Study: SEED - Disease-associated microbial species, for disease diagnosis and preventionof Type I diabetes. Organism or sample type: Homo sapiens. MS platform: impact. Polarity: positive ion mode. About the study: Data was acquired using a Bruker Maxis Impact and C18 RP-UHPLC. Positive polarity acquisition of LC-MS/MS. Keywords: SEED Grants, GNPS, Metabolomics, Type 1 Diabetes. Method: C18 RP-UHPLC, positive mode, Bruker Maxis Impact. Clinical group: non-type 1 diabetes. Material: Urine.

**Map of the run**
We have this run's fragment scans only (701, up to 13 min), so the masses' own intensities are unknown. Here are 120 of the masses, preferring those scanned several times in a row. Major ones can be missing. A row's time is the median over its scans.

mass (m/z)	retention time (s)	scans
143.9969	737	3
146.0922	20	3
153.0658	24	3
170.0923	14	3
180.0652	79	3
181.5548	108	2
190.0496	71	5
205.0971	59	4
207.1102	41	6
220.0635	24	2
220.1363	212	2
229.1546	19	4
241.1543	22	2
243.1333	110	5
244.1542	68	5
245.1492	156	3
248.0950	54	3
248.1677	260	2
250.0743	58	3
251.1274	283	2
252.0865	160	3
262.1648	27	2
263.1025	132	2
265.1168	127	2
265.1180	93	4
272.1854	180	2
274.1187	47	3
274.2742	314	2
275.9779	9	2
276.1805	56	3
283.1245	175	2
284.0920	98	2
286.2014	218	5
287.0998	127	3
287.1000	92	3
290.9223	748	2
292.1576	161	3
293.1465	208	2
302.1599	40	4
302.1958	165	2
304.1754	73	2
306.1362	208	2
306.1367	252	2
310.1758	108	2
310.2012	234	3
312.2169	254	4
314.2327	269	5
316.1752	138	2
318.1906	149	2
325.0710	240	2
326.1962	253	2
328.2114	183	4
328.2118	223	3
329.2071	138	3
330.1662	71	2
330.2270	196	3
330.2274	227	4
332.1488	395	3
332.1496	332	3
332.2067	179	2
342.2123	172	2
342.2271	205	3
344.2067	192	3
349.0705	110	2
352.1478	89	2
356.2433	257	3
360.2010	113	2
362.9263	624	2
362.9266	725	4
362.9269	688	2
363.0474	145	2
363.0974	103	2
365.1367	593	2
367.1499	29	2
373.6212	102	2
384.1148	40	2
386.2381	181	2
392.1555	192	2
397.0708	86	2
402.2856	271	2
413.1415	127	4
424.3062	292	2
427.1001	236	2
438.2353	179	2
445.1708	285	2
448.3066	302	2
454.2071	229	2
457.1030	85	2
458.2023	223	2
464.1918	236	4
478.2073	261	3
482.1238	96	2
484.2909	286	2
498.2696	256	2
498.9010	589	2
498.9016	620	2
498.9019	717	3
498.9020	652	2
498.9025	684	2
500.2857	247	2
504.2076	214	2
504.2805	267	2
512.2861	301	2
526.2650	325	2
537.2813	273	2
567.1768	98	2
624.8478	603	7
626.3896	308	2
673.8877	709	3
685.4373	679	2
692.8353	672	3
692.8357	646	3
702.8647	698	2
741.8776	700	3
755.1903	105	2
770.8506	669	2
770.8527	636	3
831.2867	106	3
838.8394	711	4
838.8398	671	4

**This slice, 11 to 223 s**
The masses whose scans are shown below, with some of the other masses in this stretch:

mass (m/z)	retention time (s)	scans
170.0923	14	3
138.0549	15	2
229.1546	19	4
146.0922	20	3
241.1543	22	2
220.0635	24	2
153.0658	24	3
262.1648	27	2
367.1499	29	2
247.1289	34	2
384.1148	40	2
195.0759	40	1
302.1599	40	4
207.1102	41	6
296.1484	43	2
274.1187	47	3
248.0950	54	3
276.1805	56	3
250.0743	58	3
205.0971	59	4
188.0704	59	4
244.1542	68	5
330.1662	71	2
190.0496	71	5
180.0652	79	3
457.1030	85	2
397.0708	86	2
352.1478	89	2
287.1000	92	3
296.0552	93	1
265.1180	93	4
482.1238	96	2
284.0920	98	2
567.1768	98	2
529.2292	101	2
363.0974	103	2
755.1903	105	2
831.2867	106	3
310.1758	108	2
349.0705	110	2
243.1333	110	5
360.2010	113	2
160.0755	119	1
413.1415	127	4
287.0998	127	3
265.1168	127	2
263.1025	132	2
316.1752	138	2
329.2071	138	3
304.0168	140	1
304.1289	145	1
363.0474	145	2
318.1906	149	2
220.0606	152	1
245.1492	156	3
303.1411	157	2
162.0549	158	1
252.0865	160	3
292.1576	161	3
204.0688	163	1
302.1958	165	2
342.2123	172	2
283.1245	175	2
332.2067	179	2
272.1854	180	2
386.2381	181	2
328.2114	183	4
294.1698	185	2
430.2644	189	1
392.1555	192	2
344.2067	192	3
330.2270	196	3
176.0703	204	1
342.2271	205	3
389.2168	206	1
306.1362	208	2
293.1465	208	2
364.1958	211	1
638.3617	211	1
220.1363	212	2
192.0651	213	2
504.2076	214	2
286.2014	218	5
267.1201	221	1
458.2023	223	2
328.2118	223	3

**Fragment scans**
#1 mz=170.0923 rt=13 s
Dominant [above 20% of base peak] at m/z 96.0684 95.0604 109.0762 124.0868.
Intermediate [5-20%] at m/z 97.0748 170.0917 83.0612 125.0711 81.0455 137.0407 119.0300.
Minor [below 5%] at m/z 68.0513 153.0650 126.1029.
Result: [M+H]+, C7H11N3O2, Cn1cncc1CC(N)C(=O)O, 3-methylhistidine [level 2] The isomer 1-Methyl-L-histidine (Cn1cnc(CC(N)C(=O)O)c1) fits about as well. Class: Organic acids and derivatives / Carboxylic acids and derivatives.
Fragment ions:
- 81.0455 = C4H5N2+ (C3H7NO2 lost)
- 83.0612 = C4H7N2+ (C3H5NO2 lost)
- 95.0604 = C5H7N2+ (C2H5NO2 lost)
- 109.0762 = C6H9N2+ (CH3NO2 lost)
- 125.0711 = C6H9N2O+ (CH3NO lost)
- 126.1029 = C6H12N3+ (CO2 lost)
- 153.0650 = C7H9N2O2+ (NH3 lost)
- 170.0917 = C7H12N3O2+ (precursor)

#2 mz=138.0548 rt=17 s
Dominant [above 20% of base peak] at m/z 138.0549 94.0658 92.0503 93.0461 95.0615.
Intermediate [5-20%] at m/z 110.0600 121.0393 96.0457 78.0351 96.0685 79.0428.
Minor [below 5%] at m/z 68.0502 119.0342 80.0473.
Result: Composition C7H8NO2+; not identified further. Estimated probability 0.99. Class: Pyridines and derivatives.
Fragment ions:
- 68.0502 = C4H6N+ (C3H2O2 lost)
- 92.0503 = C6H6N+ (CH2O2 lost)
- 94.0658 = C6H8N+ (CO2 lost)
- 110.0600 = C6H8NO+ (CO lost)
- 138.0549 = C7H8NO2+ (precursor)

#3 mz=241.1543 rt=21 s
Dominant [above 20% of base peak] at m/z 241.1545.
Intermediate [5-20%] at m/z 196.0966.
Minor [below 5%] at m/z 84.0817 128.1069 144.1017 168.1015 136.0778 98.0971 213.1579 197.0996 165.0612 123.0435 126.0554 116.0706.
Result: Composition C12H21N2O3+; not identified further. Estimated probability 0.95.
Fragment ions:
- 84.0817 = C5H10N+
- 98.0971 = C6H12N+
- 116.0706 = C5H10NO2+
- 123.0435 = C7H7O2+
- 126.0554 = C6H8NO2+
- 128.1069 = C7H14NO+
- 144.1017 = C7H14NO2+ (C5H7NO lost)
- 168.1015 = C9H14NO2+ (C3H7NO lost)
- 196.0966 = C10H14NO3+ (C2H7N lost)
- 241.1545 = C12H21N2O3+ (precursor)

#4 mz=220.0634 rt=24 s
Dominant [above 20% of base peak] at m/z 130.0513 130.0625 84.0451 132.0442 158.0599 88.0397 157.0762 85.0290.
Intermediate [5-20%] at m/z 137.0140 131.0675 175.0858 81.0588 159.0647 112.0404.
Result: C8H14NO4S+; most likely C8H13NO4S as [M+H]+. No structure assigned. Estimated probability 0.91. Class: Carboxylic acids and derivatives. This scan alone may not settle the call.
Fragment ions:
- 84.0451 = C4H6NO+
- 85.0290 = C4H5O2+
- 88.0397 = C3H6NO2+
- 132.0442 = C8H6NO+

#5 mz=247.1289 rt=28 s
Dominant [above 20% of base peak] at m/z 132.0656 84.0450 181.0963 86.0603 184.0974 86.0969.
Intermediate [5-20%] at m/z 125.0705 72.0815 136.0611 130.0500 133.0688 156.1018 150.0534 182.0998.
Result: C10H19N2O5+; most likely C10H18N2O5 as [M+H]+. No structure assigned. Estimated probability 0.97. Class: Carboxylic acids and derivatives.
Possible structures for C10H18N2O5 [M+H]+ (probability):
- gamma-glutamylvaline, CC(C)C(NC(=O)CCC(N)C(=O)O)C(=O)O: 23%
- 2-amino-5-[[(1S)-1-carboxybutyl]amino]-5-oxopentanoic acid, CCCC(NC(=O)CCC(N)C(=O)O)C(=O)O: 4%
- not listed: 73%
Fragment ions:
- 72.0815 = C4H10N+
- 84.0450 = C4H6NO+
- 86.0603 = C4H8NO+
- 86.0969 = C5H12N+
- 125.0705 = C6H9N2O+
- 130.0500 = C5H8NO3+
- 132.0656 = C5H10NO3+
- 136.0611 = C4H10NO4+
- 156.1018 = C8H14NO2+ (C2H5NO3 lost)
- 181.0963 = C9H13N2O2+
- 184.0974 = C9H14NO3+ (CH5NO2 lost)

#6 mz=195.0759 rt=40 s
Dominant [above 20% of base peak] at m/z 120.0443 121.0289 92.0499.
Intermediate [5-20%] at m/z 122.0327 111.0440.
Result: [M+H]+ of C9H10N2O3, probably 4-Aminohippuric acid, Nc1ccc(C(=O)NCC(=O)O)cc1. Estimated probability 0.81. Class: Benzene and substituted derivatives.
Possible structures for C9H10N2O3 [M+H]+ (probability):
- 4-Aminohippuric acid, Nc1ccc(C(=O)NCC(=O)O)cc1: 81%
- not listed: 19%
Fragment ions:
- 92.0499 = C6H6N+ (*c1ccc(N)cc1)
- 111.0440 = C6H7O2+ (C3H4N2O lost)
- 120.0443 = C7H6NO+ (*C(=O)c1ccc(N)cc1)
- 121.0289 = C7H5O2+ (C2H6N2O lost)

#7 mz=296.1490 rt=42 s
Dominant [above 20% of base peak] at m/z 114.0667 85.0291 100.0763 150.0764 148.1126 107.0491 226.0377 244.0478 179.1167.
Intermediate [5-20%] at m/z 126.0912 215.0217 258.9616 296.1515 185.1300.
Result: Composition C15H22NO5+; not identified further. Estimated probability 0.96.
Fragment ions:
- 85.0291 = C4H5O2+
- 100.0763 = C5H10NO+
- 107.0491 = C7H7O+
- 126.0912 = C7H12NO+
- 148.1126 = C10H14N+
- 150.0764 = C5H12NO4+
- 296.1515 = C15H22NO5+ (precursor)

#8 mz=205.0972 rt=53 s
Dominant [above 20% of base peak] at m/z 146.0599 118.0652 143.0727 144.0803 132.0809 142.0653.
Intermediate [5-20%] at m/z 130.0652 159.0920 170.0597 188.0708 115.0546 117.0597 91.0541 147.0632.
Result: Neutral formula C11H12N2O2 ([M+H]+); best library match Tryptophan, SMILES NC(Cc1c[nH]c2ccccc12)C(=O)O. Compound class: Organoheterocyclic compounds / Indoles and derivatives.
Fragment ions:
- 91.0541 = C7H7+
- 115.0546 = C9H7+ (C2H6N2O2 lost)
- 118.0652 = C8H8N+ (*c1c[nH]c2ccccc12)
- 130.0652 = C9H8N+ indolylmethyl (quinolinium)
- 132.0809 = C9H10N+ (*Cc1c[nH]c2ccccc12)
- 142.0653 = C10H8N+ (CH5NO2 lost)
- 143.0727 = C10H9N+•
- 144.0803 = C10H10N+ (CH3NO2 lost)
- 146.0599 = C9H8NO+ (C2H5NO lost)
- 159.0920 = C10H11N2+ tryptophan immonium
- 170.0597 = C11H8NO+ (H2O + NH3 lost)
- 188.0708 = C11H10NO2+ (NH3 lost)

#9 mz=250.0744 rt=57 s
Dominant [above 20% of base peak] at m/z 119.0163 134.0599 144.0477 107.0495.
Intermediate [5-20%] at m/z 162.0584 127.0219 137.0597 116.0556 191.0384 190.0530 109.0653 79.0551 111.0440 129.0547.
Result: C9H16NO5S+; most likely C9H15NO5S as [M+H]+. No structure assigned. Estimated probability 0.96. Class: Carboxylic acids and derivatives.
Possible structures for C9H15NO5S [M+H]+ (probability):
- CC(=O)NC(CSCC(C)C(=O)O)C(=O)O: 12%
- 2-(2-acetamido-2-carboxyethyl)sulfanylbutanoic acid, CCC(SCC(NC(C)=O)C(=O)O)C(=O)O: 8%
- CC(=O)NC(CSCCCC(=O)O)C(=O)O (in silico): 3%
- not listed: 77%
Fragment ions:
- 79.0551 = C6H7+
- 107.0495 = C7H7O+
- 109.0653 = C7H9O+
- 111.0440 = C6H7O2+
- 119.0163 = C4H7O2S+
- 127.0219 = C6H7OS+
- 129.0547 = C6H9O3+
- 134.0599 = C8H8NO+
- 137.0597 = C8H9O2+
- 144.0477 = C6H10NOS+
- 162.0584 = C6H12NO2S+ (C3H4O3 lost)
- 190.0530 = C7H12NO3S+ (C2H4O2 lost)

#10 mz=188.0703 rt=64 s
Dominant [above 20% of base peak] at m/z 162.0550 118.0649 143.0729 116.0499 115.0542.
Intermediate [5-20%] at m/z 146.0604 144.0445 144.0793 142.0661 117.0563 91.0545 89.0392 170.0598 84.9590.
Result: Appears at about the same time as scan 8, and together they fit one molecule, C11H12N2O2, as [M+H]+ there and [M+H-NH3]+ here. That would make the ion C11H10NO2+.
Fragment ions:
- 89.0392 = C7H5+ (C4H5NO2 lost)
- 91.0545 = C7H7+ (C4H3NO2 lost)
- 115.0542 = C9H7+ (C2H3NO2 lost)
- 116.0499 = C8H6N+ (C3H4O2 lost)
- 118.0649 = C8H8N+ (C3H2O2 lost)
- 142.0661 = C10H8N+ (CH2O2 lost)
- 143.0729 = C10H9N+•
- 144.0445 = C9H6NO+ (C2H4O lost)
- 146.0604 = C9H8NO+ (C2H2O lost)
- 162.0550 = C9H8NO2+ (C2H2 lost)
- 170.0598 = C11H8NO+ (H2O lost)

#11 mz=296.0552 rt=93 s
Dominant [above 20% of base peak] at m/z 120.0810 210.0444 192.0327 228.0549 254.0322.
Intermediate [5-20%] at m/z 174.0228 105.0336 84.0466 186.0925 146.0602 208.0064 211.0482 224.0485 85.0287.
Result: Likely calcium adduct ion: CaC10H14N3O5+. Estimated probability 0.51.

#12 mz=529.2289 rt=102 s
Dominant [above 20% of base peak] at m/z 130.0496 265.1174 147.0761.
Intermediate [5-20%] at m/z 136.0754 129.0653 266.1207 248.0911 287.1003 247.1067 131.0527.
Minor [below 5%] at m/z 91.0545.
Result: Composition C26H33N4O8+; not identified further. Estimated probability 1.00. Class: Carboxylic acids and derivatives.
Fragment ions:
- 91.0545 = C7H7+
- 129.0653 = C5H9N2O2+
- 130.0496 = C5H8NO3+
- 136.0754 = C8H10NO+
- 147.0761 = C5H11N2O3+
- 247.1067 = C13H15N2O3+
- 248.0911 = C13H14NO4+
- 265.1174 = C13H17N2O4+

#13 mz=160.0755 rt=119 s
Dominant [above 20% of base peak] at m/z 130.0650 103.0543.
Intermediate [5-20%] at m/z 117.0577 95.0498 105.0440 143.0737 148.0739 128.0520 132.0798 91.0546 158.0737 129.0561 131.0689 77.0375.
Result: Composition C10H10NO+; not identified further. Estimated probability 0.98. Class: Indoles and derivatives. This scan alone may not settle the call.
Fragment ions:
- 91.0546 = C7H7+ (C3H3NO lost)
- 95.0498 = C6H7O+ (C4H3N lost)
- 103.0543 = C8H7+ (C2H3NO lost)
- 117.0577 = C8H7N+•
- 130.0650 = C9H8N+ (CH2O lost)
- 132.0798 = C9H10N+ (CO lost)
- 143.0737 = C10H9N+•

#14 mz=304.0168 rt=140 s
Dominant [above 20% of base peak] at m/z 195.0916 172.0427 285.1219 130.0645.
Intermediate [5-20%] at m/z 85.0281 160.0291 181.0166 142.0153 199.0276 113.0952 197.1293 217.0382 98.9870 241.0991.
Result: Small ions: 85.0281 C4H5O2+.

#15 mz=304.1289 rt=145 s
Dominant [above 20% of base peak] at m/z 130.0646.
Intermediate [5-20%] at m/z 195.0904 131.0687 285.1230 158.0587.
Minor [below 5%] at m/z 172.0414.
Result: C15H18N3O4+; most likely C15H17N3O4 as [M+H]+. No structure assigned. Estimated probability 0.94. Class: Carboxylic acids and derivatives.
Possible structures for C15H17N3O4 [M+H]+ (probability):
- indol-3-ylacetylglutamine, NC(=O)CCC(NC(=O)Cc1c[nH]c2ccccc12)C(=O)O: 20%
- NC(=O)C(CCC(=O)O)NC(=O)Cc1c[nH]c2ccccc12 (in silico): 3%
- not listed: 77%
Fragment ions:
- 130.0646 = C9H8N+

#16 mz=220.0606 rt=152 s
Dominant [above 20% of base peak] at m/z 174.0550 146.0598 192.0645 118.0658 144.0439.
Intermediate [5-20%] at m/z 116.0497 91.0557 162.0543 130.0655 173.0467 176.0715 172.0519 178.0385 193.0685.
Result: C11H10NO4+; most likely C11H9NO4 as [M+H]+. No structure assigned. Estimated probability 0.97.
Possible structures for C11H9NO4 [M+H]+ (probability):
- 4-hydroxy-8-methoxyquinoline-2-carboxylic acid, COc1cccc2c(O)cc(C(=O)O)nc12: 40%
- 2-(8-hydroxy-4-oxo-1H-quinolin-2-yl)acetic acid, O=C(O)Cc1cc(=O)c2cccc(O)c2[nH]1: 4%
- not listed: 56%
Fragment ions:
- 116.0497 = C8H6N+
- 118.0658 = C8H8N+
- 130.0655 = C9H8N+ (C2H2O4 lost)
- 144.0439 = C9H6NO+ (C2H4O3 lost)
- 146.0598 = C9H8NO+ (C2H2O3 lost)
- 162.0543 = C9H8NO2+ (C2H2O2 lost)
- 173.0467 = C10H7NO2+•
- 174.0550 = C10H8NO2+ (CH2O2 lost)
- 176.0715 = C10H10NO2+ (CO2 lost)
- 192.0645 = C10H10NO3+ (CO lost)

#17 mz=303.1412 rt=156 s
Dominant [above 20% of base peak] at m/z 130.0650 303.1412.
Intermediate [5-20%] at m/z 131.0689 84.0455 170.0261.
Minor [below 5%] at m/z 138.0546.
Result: Small ions: 130.0650 C9H8N+. Possible markers: 130.0650 (indole methylene).

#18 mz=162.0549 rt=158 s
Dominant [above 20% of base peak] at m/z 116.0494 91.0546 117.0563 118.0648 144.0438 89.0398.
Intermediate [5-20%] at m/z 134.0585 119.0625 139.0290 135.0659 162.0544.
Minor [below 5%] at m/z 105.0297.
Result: Level 2: Indole-3-carboxylic acid | C9H7NO2 | [M+H]+ | O=C(O)c1c[nH]c2ccccc12. Compound class: Indoles and derivatives.
Fragment ions:
- 91.0546 = C7H7+ (C2HNO2 lost)
- 116.0494 = C8H6N+ (CH2O2 lost)
- 117.0563 = C8H7N+•
- 118.0648 = C8H8N+ (CO2 lost)
- 144.0438 = C9H6NO+ (H2O lost)
- 162.0544 = C9H8NO2+ (precursor)

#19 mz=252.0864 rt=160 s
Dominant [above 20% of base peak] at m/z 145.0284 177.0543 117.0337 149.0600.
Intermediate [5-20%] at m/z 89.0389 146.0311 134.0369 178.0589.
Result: Composition C12H14NO5+; not identified further. Estimated probability 0.99.
Fragment ions:
- 89.0389 = C7H5+
- 117.0337 = C8H5O+
- 145.0284 = C9H5O2+
- 149.0600 = C9H9O2+
- 177.0543 = C10H9O3+ (C2H5NO2 lost)

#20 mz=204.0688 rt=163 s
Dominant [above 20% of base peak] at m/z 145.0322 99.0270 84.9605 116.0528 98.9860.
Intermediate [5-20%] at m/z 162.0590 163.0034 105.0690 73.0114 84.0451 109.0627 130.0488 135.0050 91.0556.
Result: C8H14NO3S+; most likely C8H13NO3S as [M+H]+. No structure assigned. Estimated probability 0.80. Class: Carboxylic acids and derivatives.
Possible structures (probability):
- N-acetyl-S-allylcysteine, C=CCSCC(NC(C)=O)C(=O)O as [M+H]+: 22%
- N-Acetyl-S- (3-hydroxypropyl)-cysteine, CC(=O)NC(CSCCCO)C(=O)O as [M+H-H2O]+: 4%
- 2-acetamido-3-prop-1-enylsulfanylpropanoic acid, CC=CSCC(NC(C)=O)C(=O)O as [M+H]+: 4%
- not listed: 70%
Fragment ions:
- 73.0114 = C3H5S+
- 84.0451 = C4H6NO+
- 99.0270 = C5H7S+
- 105.0690 = C8H9+
- 116.0528 = C5H10NS+ (C3H4O3 lost)
- 130.0488 = C5H8NO3+ (C3H6S lost)
- 145.0322 = C6H9O2S+ (C2H5NO lost)
- 162.0590 = C6H12NO2S+ (C2H2O lost)

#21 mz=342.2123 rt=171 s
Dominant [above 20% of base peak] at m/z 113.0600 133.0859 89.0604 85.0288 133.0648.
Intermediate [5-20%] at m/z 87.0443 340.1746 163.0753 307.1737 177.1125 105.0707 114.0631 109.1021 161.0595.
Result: C14H32NO8+; most likely C14H28O8 as [M+NH4]+. No structure assigned. Estimated probability 0.96.
Fragment ions:
- 85.0288 = C4H5O2+
- 87.0443 = C4H7O2+
- 89.0604 = C4H9O2+
- 105.0707 = C8H9+
- 109.1021 = C8H13+
- 113.0600 = C6H9O2+
- 133.0648 = C9H9O+
- 133.0859 = C6H13O3+
- 161.0595 = C10H9O2+
- 163.0753 = C10H11O2+
- 177.1125 = C8H17O4+

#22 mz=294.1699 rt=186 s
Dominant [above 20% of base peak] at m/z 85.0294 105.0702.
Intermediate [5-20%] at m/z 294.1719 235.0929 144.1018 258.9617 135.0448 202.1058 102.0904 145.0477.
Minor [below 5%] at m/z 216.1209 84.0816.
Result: Best ion formula, uncertain: C16H24NO4+. This scan alone may not settle the call. Estimated probability 0.90.
Fragment ions:
- 84.0816 = C5H10N+
- 85.0294 = C4H5O2+
- 102.0904 = C5H12NO+
- 105.0702 = C8H9+
- 135.0448 = C8H7O2+
- 144.1018 = C7H14NO2+
- 294.1719 = C16H24NO4+ (precursor)

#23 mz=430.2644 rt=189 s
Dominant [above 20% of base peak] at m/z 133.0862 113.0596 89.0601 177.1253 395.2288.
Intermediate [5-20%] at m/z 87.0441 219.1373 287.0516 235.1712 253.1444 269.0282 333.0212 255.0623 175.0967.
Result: Small ions: 133.0862 C6H13O3+, 113.0596 C6H9O2+, 89.0601 C4H9O2+, 87.0441 C4H7O2+. Possible markers: 133.0862 (polyethylene glycol unit), 89.0601 (polyethylene glycol unit).

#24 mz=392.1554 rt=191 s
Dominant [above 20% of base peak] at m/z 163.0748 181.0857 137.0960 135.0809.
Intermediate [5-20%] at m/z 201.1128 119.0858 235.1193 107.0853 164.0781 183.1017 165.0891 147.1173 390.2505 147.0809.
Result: C16H26NO10+; most likely C16H22O10 as [M+NH4]+. No structure assigned. Estimated probability 0.98.
Fragment ions:
- 107.0853 = C8H11+
- 119.0858 = C9H11+
- 135.0809 = C9H11O+
- 137.0960 = C9H13O+
- 147.0809 = C10H11O+
- 147.1173 = C11H15+
- 163.0748 = C10H11O2+
- 181.0857 = C10H13O3+
- 183.1017 = C10H15O3+
- 201.1128 = C10H17O4+
- 235.1193 = C13H17NO3+•

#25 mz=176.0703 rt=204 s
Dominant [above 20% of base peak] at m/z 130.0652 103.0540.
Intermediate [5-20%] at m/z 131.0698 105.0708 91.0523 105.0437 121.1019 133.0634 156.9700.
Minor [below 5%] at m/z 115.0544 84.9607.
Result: [M+H]+ of C10H9NO2, probably Indole-3-acetic acid, O=C(O)Cc1c[nH]c2ccccc12. Estimated probability 0.71. Class: Indoles and derivatives. This scan alone may not settle the call.
Possible structures for C10H9NO2 [M+H]+ (probability):
- Indole-3-acetic acid, O=C(O)Cc1c[nH]c2ccccc12: 71%
- not listed: 29%
Fragment ions:
- 103.0540 = C8H7+ (C2H3NO2 lost)
- 105.0708 = C8H9+ (C2HNO2 lost)
- 115.0544 = C9H7+ (CH3NO2 lost)
- 130.0652 = C9H8N+ indolylmethyl (quinolinium)

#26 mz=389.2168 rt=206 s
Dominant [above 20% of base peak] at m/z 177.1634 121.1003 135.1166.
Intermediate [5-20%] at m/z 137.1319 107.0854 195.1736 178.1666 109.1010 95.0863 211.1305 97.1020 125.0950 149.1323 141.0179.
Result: C19H33O8+; most likely C19H32O8 as [M+H]+. No structure assigned. Estimated probability 0.83.
Fragment ions:
- 95.0863 = C7H11+
- 97.1020 = C7H13+
- 107.0854 = C8H11+
- 109.1010 = C8H13+
- 121.1003 = C9H13+
- 135.1166 = C10H15+
- 137.1319 = C10H17+
- 141.0179 = C6H5O4+
- 149.1323 = C11H17+
- 177.1634 = C13H21+
- 195.1736 = C13H23O+

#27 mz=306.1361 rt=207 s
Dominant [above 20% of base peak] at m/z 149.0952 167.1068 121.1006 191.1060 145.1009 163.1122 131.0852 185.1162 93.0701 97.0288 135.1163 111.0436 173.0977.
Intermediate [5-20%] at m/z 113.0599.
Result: C13H24NO5S+; most likely C13H23NO5S as [M+H]+. No structure assigned. Estimated probability 0.83. Class: Carboxylic acids and derivatives.
Fragment ions:
- 93.0701 = C7H9+
- 97.0288 = C5H5O2+
- 111.0436 = C6H7O2+
- 113.0599 = C6H9O2+
- 121.1006 = C9H13+
- 131.0852 = C10H11+
- 135.1163 = C10H15+
- 145.1009 = C11H13+
- 149.0952 = C10H13O+
- 163.1122 = C11H15O+
- 167.1068 = C10H15O2+
- 185.1162 = C10H17O3+
- 191.1060 = C12H15O2+

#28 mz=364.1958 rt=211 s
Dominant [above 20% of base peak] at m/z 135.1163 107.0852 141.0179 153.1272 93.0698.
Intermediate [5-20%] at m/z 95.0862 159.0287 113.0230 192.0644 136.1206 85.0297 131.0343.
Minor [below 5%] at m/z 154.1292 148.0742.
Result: C16H30NO8+; most likely C16H26O8 as [M+NH4]+. No structure assigned. Estimated probability 0.97. Class: Organooxygen compounds.
Fragment ions:
- 93.0698 = C7H9+
- 95.0862 = C7H11+
- 107.0852 = C8H11+
- 113.0230 = C5H5O3+
- 131.0343 = C5H7O4+
- 135.1163 = C10H15+
- 141.0179 = C6H5O4+
- 153.1272 = C10H17O+
- 159.0287 = C6H7O5+

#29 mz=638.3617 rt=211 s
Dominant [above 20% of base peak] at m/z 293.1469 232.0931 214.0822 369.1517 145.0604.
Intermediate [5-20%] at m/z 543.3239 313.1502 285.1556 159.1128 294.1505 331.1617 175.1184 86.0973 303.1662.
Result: Small ions: 159.1128 C7H15N2O2+, 145.0604 C5H9N2O3+.

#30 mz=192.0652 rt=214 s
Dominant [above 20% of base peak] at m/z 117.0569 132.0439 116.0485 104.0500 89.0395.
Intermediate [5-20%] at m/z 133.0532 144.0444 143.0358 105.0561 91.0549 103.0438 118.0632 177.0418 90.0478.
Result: Best ion formula, uncertain: C10H10NO3+. The call may need more than this one scan. Estimated probability 0.67.
Possible structures for C10H9NO3 [M+H]+ (probability):
- 1-Methoxyindole-3-carboxylic acid, COn1cc(C(=O)O)c2ccccc21: 39%
- not listed: 61%
Fragment ions:
- 89.0395 = C7H5+
- 91.0549 = C7H7+
- 104.0500 = C7H6N+ (C3H4O3 lost)
- 116.0485 = C8H6N+ (C2H4O3 lost)
- 117.0569 = C8H7N+•
- 132.0439 = C8H6NO+ (C2H4O2 lost)
- 143.0358 = C9H5NO+•
- 144.0444 = C9H6NO+ (CH4O2 lost)
- 177.0418 = C9H7NO3+•

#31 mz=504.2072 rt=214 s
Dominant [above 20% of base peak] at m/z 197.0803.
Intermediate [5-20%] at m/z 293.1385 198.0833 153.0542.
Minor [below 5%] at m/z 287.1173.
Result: C22H34NO12+; most likely C22H30O12 as [M+NH4]+. No structure assigned. Estimated probability 0.97.
Fragment ions:
- 153.0542 = C8H9O3+
- 197.0803 = C10H13O4+
- 293.1385 = C16H21O5+

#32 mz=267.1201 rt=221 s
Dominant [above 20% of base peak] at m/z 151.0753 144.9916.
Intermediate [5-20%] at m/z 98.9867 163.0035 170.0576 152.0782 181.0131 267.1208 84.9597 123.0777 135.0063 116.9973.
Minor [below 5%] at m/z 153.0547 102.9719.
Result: C12H20NaO5+; most likely C12H20O5 as [M+Na]+. No structure assigned. This ion alone may not settle the call. Estimated probability 0.92.
Fragment ions:
- 123.0777 = C6H12NaO+
- 151.0753 = C9H11O2+
- 153.0547 = C8H9O3+
- 170.0576 = C8H10O4+•
- 267.1208 = C12H20NaO5+ (precursor)

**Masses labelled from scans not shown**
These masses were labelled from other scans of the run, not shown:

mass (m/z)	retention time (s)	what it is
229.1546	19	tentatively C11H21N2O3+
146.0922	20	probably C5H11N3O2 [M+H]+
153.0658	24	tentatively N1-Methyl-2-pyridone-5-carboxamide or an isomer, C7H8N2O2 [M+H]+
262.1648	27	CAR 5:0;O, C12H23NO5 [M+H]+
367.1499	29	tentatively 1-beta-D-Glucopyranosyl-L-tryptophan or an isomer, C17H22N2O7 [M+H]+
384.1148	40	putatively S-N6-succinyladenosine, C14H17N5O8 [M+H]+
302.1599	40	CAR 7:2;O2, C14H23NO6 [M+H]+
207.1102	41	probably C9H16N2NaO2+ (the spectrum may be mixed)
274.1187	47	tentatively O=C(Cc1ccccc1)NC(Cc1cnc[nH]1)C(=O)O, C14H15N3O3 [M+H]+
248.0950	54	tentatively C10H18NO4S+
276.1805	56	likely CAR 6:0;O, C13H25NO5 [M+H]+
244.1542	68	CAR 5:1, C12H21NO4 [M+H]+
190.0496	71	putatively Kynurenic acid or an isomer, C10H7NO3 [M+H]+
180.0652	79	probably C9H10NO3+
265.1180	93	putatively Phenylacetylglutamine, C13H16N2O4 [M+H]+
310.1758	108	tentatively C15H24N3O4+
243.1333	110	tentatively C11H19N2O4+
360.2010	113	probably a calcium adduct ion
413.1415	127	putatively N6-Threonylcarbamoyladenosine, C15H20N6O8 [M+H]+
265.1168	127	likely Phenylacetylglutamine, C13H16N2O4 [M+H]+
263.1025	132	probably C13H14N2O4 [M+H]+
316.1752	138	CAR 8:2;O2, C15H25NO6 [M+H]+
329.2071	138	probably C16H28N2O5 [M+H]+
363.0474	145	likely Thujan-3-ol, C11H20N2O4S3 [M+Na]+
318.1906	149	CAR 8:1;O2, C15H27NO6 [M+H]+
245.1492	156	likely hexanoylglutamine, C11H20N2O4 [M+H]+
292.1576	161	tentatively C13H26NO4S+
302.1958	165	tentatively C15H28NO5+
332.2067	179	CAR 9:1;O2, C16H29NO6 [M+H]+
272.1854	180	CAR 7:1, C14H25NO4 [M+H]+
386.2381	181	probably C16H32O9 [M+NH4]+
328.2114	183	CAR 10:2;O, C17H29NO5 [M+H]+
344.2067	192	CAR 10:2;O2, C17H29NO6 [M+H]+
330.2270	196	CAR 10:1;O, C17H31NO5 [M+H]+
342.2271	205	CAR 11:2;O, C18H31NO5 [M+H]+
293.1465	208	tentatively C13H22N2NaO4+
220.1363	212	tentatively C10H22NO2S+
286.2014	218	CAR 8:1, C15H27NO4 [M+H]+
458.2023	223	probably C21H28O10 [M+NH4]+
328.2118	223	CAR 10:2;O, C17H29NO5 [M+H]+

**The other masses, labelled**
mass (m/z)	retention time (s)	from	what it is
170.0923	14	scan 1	putatively 3-methylhistidine or an isomer, C7H11N3O2 [M+H]+
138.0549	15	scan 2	C7H8NO2+
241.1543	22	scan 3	C12H21N2O3+
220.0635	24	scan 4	probably C8H13NO4S [M+H]+
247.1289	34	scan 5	probably C10H18N2O5 [M+H]+
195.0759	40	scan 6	likely 4-Aminohippuric acid, C9H10N2O3 [M+H]+
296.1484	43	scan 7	C15H22NO5+
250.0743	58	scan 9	probably C9H15NO5S [M+H]+
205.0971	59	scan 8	putatively Tryptophan, C11H12N2O2 [M+H]+
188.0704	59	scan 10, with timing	probably [M+H-NH3]+ of the molecule that gives 205.0971 (putatively Tryptophan)
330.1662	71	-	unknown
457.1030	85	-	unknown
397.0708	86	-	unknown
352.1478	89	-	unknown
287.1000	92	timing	probably [M+Na]+ of the molecule that gives 265.1180 (putatively Phenylacetylglutamine)
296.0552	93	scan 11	probably a calcium adduct ion
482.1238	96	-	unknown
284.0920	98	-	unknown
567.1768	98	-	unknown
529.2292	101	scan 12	C26H33N4O8+
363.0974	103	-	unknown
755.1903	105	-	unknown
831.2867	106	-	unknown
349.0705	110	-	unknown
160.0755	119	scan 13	probably C10H10NO+
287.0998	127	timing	probably [M+Na]+ of the molecule that gives 265.1168 (likely Phenylacetylglutamine)
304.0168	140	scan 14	unknown
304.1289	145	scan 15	probably C15H17N3O4 [M+H]+
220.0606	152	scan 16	probably C11H9NO4 [M+H]+
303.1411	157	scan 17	unknown
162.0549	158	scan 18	putatively Indole-3-carboxylic acid, C9H7NO2 [M+H]+
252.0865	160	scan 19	C12H14NO5+
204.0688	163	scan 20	probably C8H13NO3S [M+H]+
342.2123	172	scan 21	probably C14H28O8 [M+NH4]+
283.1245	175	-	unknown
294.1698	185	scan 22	tentatively C16H24NO4+
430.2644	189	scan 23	unknown
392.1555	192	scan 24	probably C16H22O10 [M+NH4]+
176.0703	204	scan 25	likely Indole-3-acetic acid, C10H9NO2 [M+H]+
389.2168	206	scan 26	probably C19H32O8 [M+H]+
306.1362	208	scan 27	probably C13H23NO5S [M+H]+
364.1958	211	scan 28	probably C16H26O8 [M+NH4]+
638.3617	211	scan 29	unknown
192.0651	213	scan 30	tentatively C10H10NO3+
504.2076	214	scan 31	probably C22H30O12 [M+NH4]+
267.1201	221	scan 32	probably C12H20O5 [M+Na]+

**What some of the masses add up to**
- At 59 s, 2 masses probably come from one molecule, putatively Tryptophan (C11H12N2O2): 205.0971 [M+H]+ and 188.0704 [M+H-NH3]+.
- At 93 s, 2 masses probably come from one molecule, putatively Phenylacetylglutamine (C13H16N2O4): 265.1180 [M+H]+ and 287.1000 [M+Na]+.
- At 127 s, 2 masses probably come from one molecule, likely Phenylacetylglutamine (C13H16N2O4): 265.1168 [M+H]+ and 287.0998 [M+Na]+.